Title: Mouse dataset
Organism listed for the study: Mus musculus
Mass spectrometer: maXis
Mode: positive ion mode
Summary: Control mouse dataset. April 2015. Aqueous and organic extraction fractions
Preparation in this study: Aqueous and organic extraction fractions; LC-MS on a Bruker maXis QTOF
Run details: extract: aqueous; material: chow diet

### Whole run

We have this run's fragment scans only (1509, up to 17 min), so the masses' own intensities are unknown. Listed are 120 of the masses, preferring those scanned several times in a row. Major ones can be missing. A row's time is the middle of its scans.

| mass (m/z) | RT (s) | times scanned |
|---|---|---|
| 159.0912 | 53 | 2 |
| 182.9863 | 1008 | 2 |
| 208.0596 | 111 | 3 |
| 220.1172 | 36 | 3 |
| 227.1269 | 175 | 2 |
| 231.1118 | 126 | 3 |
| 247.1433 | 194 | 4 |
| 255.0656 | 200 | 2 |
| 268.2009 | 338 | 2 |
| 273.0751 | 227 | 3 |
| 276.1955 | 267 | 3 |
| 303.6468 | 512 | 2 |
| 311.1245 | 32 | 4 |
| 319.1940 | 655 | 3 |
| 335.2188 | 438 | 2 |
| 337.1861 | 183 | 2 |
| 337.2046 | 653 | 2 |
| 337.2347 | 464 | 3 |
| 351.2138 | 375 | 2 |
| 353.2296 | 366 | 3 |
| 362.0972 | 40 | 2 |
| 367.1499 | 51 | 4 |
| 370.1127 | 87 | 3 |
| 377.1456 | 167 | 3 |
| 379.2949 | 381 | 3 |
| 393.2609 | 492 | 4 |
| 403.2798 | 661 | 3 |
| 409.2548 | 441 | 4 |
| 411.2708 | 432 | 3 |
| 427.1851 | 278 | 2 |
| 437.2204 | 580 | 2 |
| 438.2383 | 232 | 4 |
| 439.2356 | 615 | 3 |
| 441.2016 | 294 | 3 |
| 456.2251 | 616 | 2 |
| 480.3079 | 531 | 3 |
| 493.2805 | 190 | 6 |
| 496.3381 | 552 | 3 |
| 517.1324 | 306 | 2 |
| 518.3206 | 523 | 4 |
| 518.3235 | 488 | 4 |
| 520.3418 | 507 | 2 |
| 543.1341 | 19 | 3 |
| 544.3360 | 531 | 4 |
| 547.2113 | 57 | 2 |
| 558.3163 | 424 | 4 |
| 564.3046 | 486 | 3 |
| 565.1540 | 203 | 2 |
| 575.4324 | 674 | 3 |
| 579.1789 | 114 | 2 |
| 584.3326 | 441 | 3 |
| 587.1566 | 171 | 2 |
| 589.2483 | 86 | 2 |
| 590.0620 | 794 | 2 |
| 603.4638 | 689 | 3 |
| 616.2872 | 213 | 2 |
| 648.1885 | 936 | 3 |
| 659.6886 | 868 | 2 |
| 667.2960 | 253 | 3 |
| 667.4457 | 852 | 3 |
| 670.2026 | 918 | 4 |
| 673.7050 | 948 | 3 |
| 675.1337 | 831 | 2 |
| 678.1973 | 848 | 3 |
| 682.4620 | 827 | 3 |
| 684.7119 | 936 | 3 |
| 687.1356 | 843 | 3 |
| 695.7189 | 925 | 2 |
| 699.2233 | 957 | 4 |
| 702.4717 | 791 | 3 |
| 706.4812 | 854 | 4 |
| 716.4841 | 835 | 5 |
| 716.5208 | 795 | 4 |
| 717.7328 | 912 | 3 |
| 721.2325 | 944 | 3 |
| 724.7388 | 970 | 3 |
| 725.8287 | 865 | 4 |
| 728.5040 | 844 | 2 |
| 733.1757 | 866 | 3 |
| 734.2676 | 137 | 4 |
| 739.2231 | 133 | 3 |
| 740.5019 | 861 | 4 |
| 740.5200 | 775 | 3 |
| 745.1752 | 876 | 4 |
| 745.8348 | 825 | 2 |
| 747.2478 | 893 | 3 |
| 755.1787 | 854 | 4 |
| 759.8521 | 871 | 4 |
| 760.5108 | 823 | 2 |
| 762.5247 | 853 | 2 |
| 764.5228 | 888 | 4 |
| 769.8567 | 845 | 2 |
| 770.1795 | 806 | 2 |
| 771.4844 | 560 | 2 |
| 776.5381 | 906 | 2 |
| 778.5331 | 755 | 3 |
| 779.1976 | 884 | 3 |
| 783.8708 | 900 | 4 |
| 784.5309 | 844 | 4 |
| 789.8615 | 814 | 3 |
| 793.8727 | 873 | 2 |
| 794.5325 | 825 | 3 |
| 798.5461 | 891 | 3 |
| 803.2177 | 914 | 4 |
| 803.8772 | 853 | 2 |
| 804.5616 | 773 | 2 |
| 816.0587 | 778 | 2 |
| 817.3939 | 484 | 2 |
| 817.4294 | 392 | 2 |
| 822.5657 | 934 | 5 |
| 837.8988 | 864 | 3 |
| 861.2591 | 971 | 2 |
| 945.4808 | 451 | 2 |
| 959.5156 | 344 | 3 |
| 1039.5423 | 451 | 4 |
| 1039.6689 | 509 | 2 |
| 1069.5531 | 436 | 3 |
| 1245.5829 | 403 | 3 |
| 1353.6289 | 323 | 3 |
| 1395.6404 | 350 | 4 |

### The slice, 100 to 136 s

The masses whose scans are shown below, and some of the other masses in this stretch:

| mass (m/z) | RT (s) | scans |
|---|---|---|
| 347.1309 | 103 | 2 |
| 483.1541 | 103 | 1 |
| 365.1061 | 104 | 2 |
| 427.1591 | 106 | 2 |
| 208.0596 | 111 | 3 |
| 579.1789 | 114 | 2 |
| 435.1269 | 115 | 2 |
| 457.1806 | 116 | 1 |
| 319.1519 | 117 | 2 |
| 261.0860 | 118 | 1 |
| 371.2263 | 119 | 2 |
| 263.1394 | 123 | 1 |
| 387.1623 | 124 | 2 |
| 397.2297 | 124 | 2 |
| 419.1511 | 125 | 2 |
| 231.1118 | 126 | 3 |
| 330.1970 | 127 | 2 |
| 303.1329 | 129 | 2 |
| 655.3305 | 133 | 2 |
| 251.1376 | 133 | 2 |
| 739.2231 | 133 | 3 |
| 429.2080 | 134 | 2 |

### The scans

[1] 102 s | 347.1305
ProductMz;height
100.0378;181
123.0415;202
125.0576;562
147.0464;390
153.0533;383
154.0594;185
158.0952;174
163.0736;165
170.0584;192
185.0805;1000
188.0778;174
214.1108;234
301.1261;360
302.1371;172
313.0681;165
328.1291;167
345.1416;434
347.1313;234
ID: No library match. Formula: undetermined.

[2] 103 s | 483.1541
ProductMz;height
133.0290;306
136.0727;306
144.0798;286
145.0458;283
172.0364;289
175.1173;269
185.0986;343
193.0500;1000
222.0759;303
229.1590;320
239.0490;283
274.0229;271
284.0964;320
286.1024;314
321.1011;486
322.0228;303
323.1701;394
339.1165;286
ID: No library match. Formula: undetermined. Mass differences fit C6H10O5 to 321.1011. Small ions: 144.0798 C10H10N+.

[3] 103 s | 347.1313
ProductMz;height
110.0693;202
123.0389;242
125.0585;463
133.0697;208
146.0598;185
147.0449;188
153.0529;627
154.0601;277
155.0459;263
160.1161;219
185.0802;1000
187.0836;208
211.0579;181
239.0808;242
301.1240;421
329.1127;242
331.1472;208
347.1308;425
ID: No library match. Formula: undetermined. Mass differences fit CH2O2 to 301.1240. Small ions: 154.0601 C6H8N3O2+.

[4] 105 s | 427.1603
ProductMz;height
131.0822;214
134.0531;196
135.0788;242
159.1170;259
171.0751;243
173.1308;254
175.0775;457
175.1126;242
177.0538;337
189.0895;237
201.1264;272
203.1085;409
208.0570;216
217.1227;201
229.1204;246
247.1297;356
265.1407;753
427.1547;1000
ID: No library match. Formula: undetermined. Small ions: 159.1170 C12H15+.

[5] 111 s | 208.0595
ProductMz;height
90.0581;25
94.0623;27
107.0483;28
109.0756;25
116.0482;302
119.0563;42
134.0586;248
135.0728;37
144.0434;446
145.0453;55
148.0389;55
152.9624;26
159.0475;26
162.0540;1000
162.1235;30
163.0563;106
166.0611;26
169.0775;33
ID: Likely formula C10H9NO4 ([M+H]+, ion C10H10NO4+). Estimated probability 0.96.
Assigned peaks: m/z 162.0540 C9H8NO2+ (CH2O2 lost); m/z 148.0389 C8H6NO2+ (C2H4O2 lost); m/z 144.0434 C9H6NO+ (CH2O2 + H2O lost); m/z 134.0586 C8H8NO+ (C2H2O3 lost); m/z 116.0482 C8H6N+ (C2H4O4 lost)
Structure candidates for C10H9NO4 [M+H]+, most likely first: 2-(7-hydroxy-2-oxo-1,3-dihydroindol-3-yl)acetic acid, O=C(O)CC1C(=O)Nc2c(O)cccc21 (14%); 2-(6-hydroxy-2-oxo-1,3-dihydroindol-3-yl)acetic acid, O=C(O)CC1C(=O)Nc2cc(O)ccc21 (5%); 2-(5-hydroxy-2-oxo-1,3-dihydroindol-3-yl)acetic acid, O=C(O)CC1C(=O)Nc2ccc(O)cc21 (in silico) (3%); not listed (78%)

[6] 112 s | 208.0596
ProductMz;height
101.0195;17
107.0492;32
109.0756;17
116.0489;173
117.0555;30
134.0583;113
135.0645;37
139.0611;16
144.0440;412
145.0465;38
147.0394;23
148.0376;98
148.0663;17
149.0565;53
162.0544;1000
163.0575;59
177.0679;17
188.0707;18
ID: Tentative composition C10H10NO4+. A better scan would help confirm this. Estimated probability 0.82.
Assigned peaks: m/z 162.0544 C9H8NO2+ (CH2O2 lost); m/z 144.0440 C9H6NO+ (CH2O2 + H2O lost); m/z 116.0489 C8H6N+ (C2H4O4 lost)

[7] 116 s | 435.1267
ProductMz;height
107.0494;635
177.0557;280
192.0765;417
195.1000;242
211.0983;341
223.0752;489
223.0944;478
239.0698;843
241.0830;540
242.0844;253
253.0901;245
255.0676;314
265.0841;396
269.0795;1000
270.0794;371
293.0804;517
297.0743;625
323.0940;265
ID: Likely formula C21H22O10 ([M+H]+, ion C21H23O10+). Estimated probability 0.91.
Assigned peaks: m/z 297.0743 C17H13O5+; m/z 293.0804 C18H13O4+; m/z 269.0795 C16H13O4+; m/z 265.0841 C17H13O3+; m/z 253.0901 C9H17O8+; m/z 239.0698 C15H11O3+; m/z 223.0944 C12H15O4+; m/z 223.0752 C15H11O2+; m/z 195.1000 C11H15O3+; m/z 192.0765 C11H12O3+•; m/z 107.0494 C7H7O+
Structure candidates for C21H22O10 [M+H]+, most likely first: O=C1c2ccc(O)c(C3OC(CO)C(O)C(O)C3O)c2OC1(O)Cc1ccc(O)cc1 (23%); not listed (77%)

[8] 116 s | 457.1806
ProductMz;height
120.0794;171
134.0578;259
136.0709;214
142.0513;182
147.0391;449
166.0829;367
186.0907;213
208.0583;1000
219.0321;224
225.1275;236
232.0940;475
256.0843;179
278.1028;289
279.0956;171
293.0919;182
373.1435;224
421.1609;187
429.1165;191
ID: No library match. Formula: undetermined. Mass differences fit 2 H2O to 421.1609.

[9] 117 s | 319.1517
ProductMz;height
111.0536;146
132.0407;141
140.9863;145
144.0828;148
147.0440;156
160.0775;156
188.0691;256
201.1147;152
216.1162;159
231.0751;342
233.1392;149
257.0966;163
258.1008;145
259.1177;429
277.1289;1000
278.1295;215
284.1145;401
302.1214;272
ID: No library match. Formula: undetermined. Mass differences fit H2O + NH3 to 284.1145.

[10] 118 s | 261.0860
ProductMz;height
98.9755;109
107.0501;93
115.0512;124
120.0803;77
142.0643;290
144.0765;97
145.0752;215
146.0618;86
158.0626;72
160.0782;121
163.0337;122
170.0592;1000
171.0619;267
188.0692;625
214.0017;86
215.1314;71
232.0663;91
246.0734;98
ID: Tentative composition C13H13N2O4+. Estimated probability 0.57.
Assigned peaks: m/z 188.0692 C11H10NO2+ (C2H3NO2 lost); m/z 170.0592 C11H8NO+ (C2H5NO3 lost); m/z 145.0752 C9H9N2+; m/z 142.0643 C10H8N+; m/z 120.0803 C8H10N+
Structure candidates for C13H12N2O4 [M+H]+, most likely first: O=C(O)C1Cc2c([nH]c3ccccc23)C(C(=O)O)N1 (43%); not listed (57%)

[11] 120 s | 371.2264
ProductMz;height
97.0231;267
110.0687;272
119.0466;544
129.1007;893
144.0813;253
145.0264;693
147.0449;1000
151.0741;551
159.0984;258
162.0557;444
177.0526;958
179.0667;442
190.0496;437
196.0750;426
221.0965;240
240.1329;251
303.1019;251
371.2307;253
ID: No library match. Formula: undetermined. Small ions: 144.0813 C10H10N+.

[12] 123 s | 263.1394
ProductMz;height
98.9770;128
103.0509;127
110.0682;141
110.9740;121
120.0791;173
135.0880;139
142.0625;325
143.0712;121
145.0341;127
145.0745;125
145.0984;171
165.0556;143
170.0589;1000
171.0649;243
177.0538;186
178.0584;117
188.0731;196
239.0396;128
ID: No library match. Ranked ion formulas (unconfirmed): C14H19N2O3+ 0.24.

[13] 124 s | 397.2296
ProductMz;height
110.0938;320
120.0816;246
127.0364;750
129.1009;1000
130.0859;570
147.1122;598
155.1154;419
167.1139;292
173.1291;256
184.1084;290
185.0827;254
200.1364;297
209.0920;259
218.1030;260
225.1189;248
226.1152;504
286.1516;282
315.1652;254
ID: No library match. Ranked ion formulas (unconfirmed): C19H30N6NaO2+ 0.19. Small ions: 147.1122 C6H15N2O2+.

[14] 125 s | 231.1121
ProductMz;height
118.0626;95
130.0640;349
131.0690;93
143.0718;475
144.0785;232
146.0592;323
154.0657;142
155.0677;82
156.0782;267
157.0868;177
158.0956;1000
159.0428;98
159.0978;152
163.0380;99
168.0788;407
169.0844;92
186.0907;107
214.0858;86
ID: [M+H]+ of C13H14N2O2; best candidate, uncertain: Tetrahydroharman-3-carboxylic acid, CC1NC(C(=O)O)Cc2c1[nH]c1ccccc21. The call may need more than this one scan. Estimated probability 0.58.
Assigned peaks: m/z 214.0858 C13H12NO2+ (NH3 lost); m/z 186.0907 C12H12NO+ (CH3NO lost); m/z 159.0428 C10H7O2+ (C3H8N2 lost); m/z 158.0956 C11H12N+ (C2H3NO2 lost); m/z 154.0657 C11H8N+ (C2H7NO2 lost); m/z 146.0592 C9H8NO+ (C4H7NO lost); m/z 143.0718 C10H9N+•; m/z 130.0640 C9H8N+
Structure candidates for C13H14N2O2 [M+H]+, most likely first: Tetrahydroharman-3-carboxylic acid, CC1NC(C(=O)O)Cc2c1[nH]c1ccccc21 (58%); not listed (42%)

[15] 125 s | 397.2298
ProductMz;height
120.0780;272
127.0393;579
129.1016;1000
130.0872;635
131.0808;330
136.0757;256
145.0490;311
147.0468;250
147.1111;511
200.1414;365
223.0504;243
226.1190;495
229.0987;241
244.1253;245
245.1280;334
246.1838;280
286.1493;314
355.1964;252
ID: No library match. Formula: undetermined. Small ions: 136.0757 C8H10NO+, 131.0808 C5H11N2O2+, 127.0393 C6H7O3+. Often a marker: 136.0757 (tyrosine immonium); isomers are possible.

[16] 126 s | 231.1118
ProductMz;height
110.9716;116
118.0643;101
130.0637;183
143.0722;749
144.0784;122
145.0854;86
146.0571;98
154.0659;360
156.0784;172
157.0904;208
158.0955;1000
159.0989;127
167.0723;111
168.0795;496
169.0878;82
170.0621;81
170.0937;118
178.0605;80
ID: [M+H]+ of C13H14N2O2; best candidate, uncertain: Tetrahydroharman-3-carboxylic acid, CC1NC(C(=O)O)Cc2c1[nH]c1ccccc21. The call may need more than this one scan. Estimated probability 0.57.
Assigned peaks: m/z 168.0795 C12H10N+ (CH5NO2 lost); m/z 167.0723 C12H9N+•; m/z 158.0955 C11H12N+ (C2H3NO2 lost); m/z 143.0722 C10H9N+•; m/z 130.0637 C9H8N+; m/z 118.0643 C8H8N+
Structure candidates for C13H14N2O2 [M+H]+, most likely first: Tetrahydroharman-3-carboxylic acid, CC1NC(C(=O)O)Cc2c1[nH]c1ccccc21 (57%); not listed (43%)

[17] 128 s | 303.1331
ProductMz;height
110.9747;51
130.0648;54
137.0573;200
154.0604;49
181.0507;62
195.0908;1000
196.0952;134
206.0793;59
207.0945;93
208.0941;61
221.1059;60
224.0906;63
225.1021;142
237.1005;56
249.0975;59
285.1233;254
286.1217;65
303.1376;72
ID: [M+H]+ of C16H18N2O4; best candidate, uncertain: Aspergillspin B, OCC(O)C(O)CC(O)c1nccc2c1[nH]c1ccccc12. Estimated probability 0.58. Class: Harmala alkaloids.
Assigned peaks: m/z 285.1233 C16H17N2O3+ (H2O lost); m/z 237.1005 C15H13N2O+; m/z 225.1021 C14H13N2O+ (C2H6O3 lost); m/z 224.0906 C11H14NO4+ (C5H5N lost); m/z 221.1059 C15H13N2+; m/z 206.0793 C11H12NO3+ (C5H7NO lost); m/z 195.0908 C13H11N2+; m/z 130.0648 C9H8N+
Structure candidates for C16H18N2O4 [M+H]+, most likely first: Aspergillspin B, OCC(O)C(O)CC(O)c1nccc2c1[nH]c1ccccc12 (58%); not listed (42%)

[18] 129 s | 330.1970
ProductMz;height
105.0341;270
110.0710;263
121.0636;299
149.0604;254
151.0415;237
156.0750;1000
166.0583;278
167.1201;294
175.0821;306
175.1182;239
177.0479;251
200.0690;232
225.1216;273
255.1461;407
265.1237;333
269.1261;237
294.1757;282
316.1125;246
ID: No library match. Formula: undetermined. Mass differences fit 2 H2O to 294.1757.

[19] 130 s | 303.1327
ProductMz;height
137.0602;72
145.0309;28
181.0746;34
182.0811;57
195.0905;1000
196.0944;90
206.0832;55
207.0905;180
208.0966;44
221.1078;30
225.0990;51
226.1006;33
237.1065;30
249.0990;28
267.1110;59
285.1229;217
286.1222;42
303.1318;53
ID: [M+H]+ of C16H18N2O4; best candidate, uncertain: Aspergillspin B, OCC(O)C(O)CC(O)c1nccc2c1[nH]c1ccccc12. Estimated probability 0.60.
Assigned peaks: m/z 303.1318 precursor; m/z 285.1229 C16H17N2O3+ (H2O lost); m/z 267.1110 C16H15N2O2+ (2 H2O lost); m/z 207.0905 C14H11N2+; m/z 195.0905 C13H11N2+; m/z 182.0811 C9H12NO3+; m/z 137.0602 C8H9O2+
Structure candidates for C16H18N2O4 [M+H]+, most likely first: Aspergillspin B, OCC(O)C(O)CC(O)c1nccc2c1[nH]c1ccccc12 (60%); not listed (40%)

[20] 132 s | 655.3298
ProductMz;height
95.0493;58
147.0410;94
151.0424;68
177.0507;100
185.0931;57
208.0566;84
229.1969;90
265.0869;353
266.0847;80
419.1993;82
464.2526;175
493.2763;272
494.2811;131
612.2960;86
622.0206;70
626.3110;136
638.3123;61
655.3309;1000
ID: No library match. Formula: undetermined. Mass differences fit C6H10O5 to 493.2763. Small ions: 95.0493 C6H7O+.

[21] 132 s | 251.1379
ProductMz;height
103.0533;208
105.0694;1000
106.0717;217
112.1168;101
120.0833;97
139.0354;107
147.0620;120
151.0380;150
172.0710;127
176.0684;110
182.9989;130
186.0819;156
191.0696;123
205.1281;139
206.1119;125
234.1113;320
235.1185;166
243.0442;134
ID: Tentative composition C13H19N2O3+. Estimated probability 0.89.
Assigned peaks: m/z 235.1185 C13H17NO3+•; m/z 234.1113 C13H16NO3+ (NH3 lost); m/z 191.0696 C11H11O3+ (C2H8N2 lost); m/z 151.0380 C8H7O3+; m/z 105.0694 C8H9+; m/z 103.0533 C8H7+
Structure candidates for C13H18N2O3 [M+H]+, most likely first: 5-amino-5-oxo-4-(2-phenylethylamino)pentanoic acid, NC(=O)C(CCC(=O)O)NCCc1ccccc1 (5%); 2-amino-5-[(3-methylphenyl)methylamino]-5-oxopentanoic acid, Cc1cccc(CNC(=O)CCC(N)C(=O)O)c1 (in silico) (5%); 2-amino-5-oxo-5-(2-phenylethylamino)pentanoic acid, NC(CCC(=O)NCCc1ccccc1)C(=O)O (in silico) (5%); 2-amino-5-oxo-5-[[(1R)-1-phenylethyl]amino]pentanoic acid, CC(NC(=O)CCC(N)C(=O)O)c1ccccc1 (in silico) (3%); not listed (82%)

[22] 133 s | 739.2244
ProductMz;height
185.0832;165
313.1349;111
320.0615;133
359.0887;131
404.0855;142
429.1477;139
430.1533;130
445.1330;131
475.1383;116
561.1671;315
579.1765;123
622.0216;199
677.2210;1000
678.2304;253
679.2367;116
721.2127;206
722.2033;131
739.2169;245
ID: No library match. Ranked ion formulas (unconfirmed): C38H35N4O12+ 0.11. Mass differences fit H2O to 721.2127.

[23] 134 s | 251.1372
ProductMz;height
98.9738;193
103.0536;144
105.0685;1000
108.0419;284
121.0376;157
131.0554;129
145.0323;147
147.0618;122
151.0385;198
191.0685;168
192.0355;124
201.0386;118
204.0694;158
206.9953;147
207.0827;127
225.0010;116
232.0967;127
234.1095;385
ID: Tentative composition C13H19N2O3+. A better scan would help confirm this. Much of the strong signal is not assigned to this ion.

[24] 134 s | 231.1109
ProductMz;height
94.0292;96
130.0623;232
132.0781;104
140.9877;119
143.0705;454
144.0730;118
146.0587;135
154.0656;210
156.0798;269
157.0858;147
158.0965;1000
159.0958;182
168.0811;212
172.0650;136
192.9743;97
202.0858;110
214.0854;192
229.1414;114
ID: [M+H]+ of C13H14N2O2; best candidate, uncertain: Tetrahydroharman-3-carboxylic acid, CC1NC(C(=O)O)Cc2c1[nH]c1ccccc21. A better scan would help confirm this. Estimated probability 0.50.
Assigned peaks: m/z 214.0854 C13H12NO2+ (NH3 lost); m/z 202.0858 C12H12NO2+ (CH3N lost); m/z 168.0811 C12H10N+ (CH5NO2 lost); m/z 158.0965 C11H12N+ (C2H3NO2 lost); m/z 156.0798 C11H10N+ (C2H5NO2 lost); m/z 154.0656 C11H8N+ (C2H7NO2 lost); m/z 146.0587 C9H8NO+ (C4H7NO lost); m/z 94.0292 C5H4NO+
Structure candidates for C13H14N2O2 [M+H]+, most likely first: Tetrahydroharman-3-carboxylic acid, CC1NC(C(=O)O)Cc2c1[nH]c1ccccc21 (50%); not listed (50%)

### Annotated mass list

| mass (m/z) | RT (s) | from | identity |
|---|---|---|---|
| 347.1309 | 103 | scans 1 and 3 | not assigned |
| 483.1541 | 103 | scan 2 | not assigned |
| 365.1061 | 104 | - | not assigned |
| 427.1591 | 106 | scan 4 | not assigned |
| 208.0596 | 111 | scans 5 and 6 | probably C10H9NO4 [M+H]+ |
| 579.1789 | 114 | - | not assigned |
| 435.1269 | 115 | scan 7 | probably C21H22O10 [M+H]+ |
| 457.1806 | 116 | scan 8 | not assigned |
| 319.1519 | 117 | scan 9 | not assigned |
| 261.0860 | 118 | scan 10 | tentatively C13H13N2O4+ |
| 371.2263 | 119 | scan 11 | not assigned |
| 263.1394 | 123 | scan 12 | not assigned |
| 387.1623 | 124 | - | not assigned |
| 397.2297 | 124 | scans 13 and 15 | not assigned |
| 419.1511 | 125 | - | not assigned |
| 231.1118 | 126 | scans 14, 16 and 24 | tentatively Tetrahydroharman-3-carboxylic acid, C13H14N2O2 [M+H]+ |
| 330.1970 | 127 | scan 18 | not assigned |
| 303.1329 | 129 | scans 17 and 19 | tentatively Aspergillspin B, C16H18N2O4 [M+H]+ |
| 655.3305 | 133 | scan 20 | not assigned |
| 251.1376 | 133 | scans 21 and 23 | tentatively C13H19N2O3+ |
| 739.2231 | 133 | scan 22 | not assigned |
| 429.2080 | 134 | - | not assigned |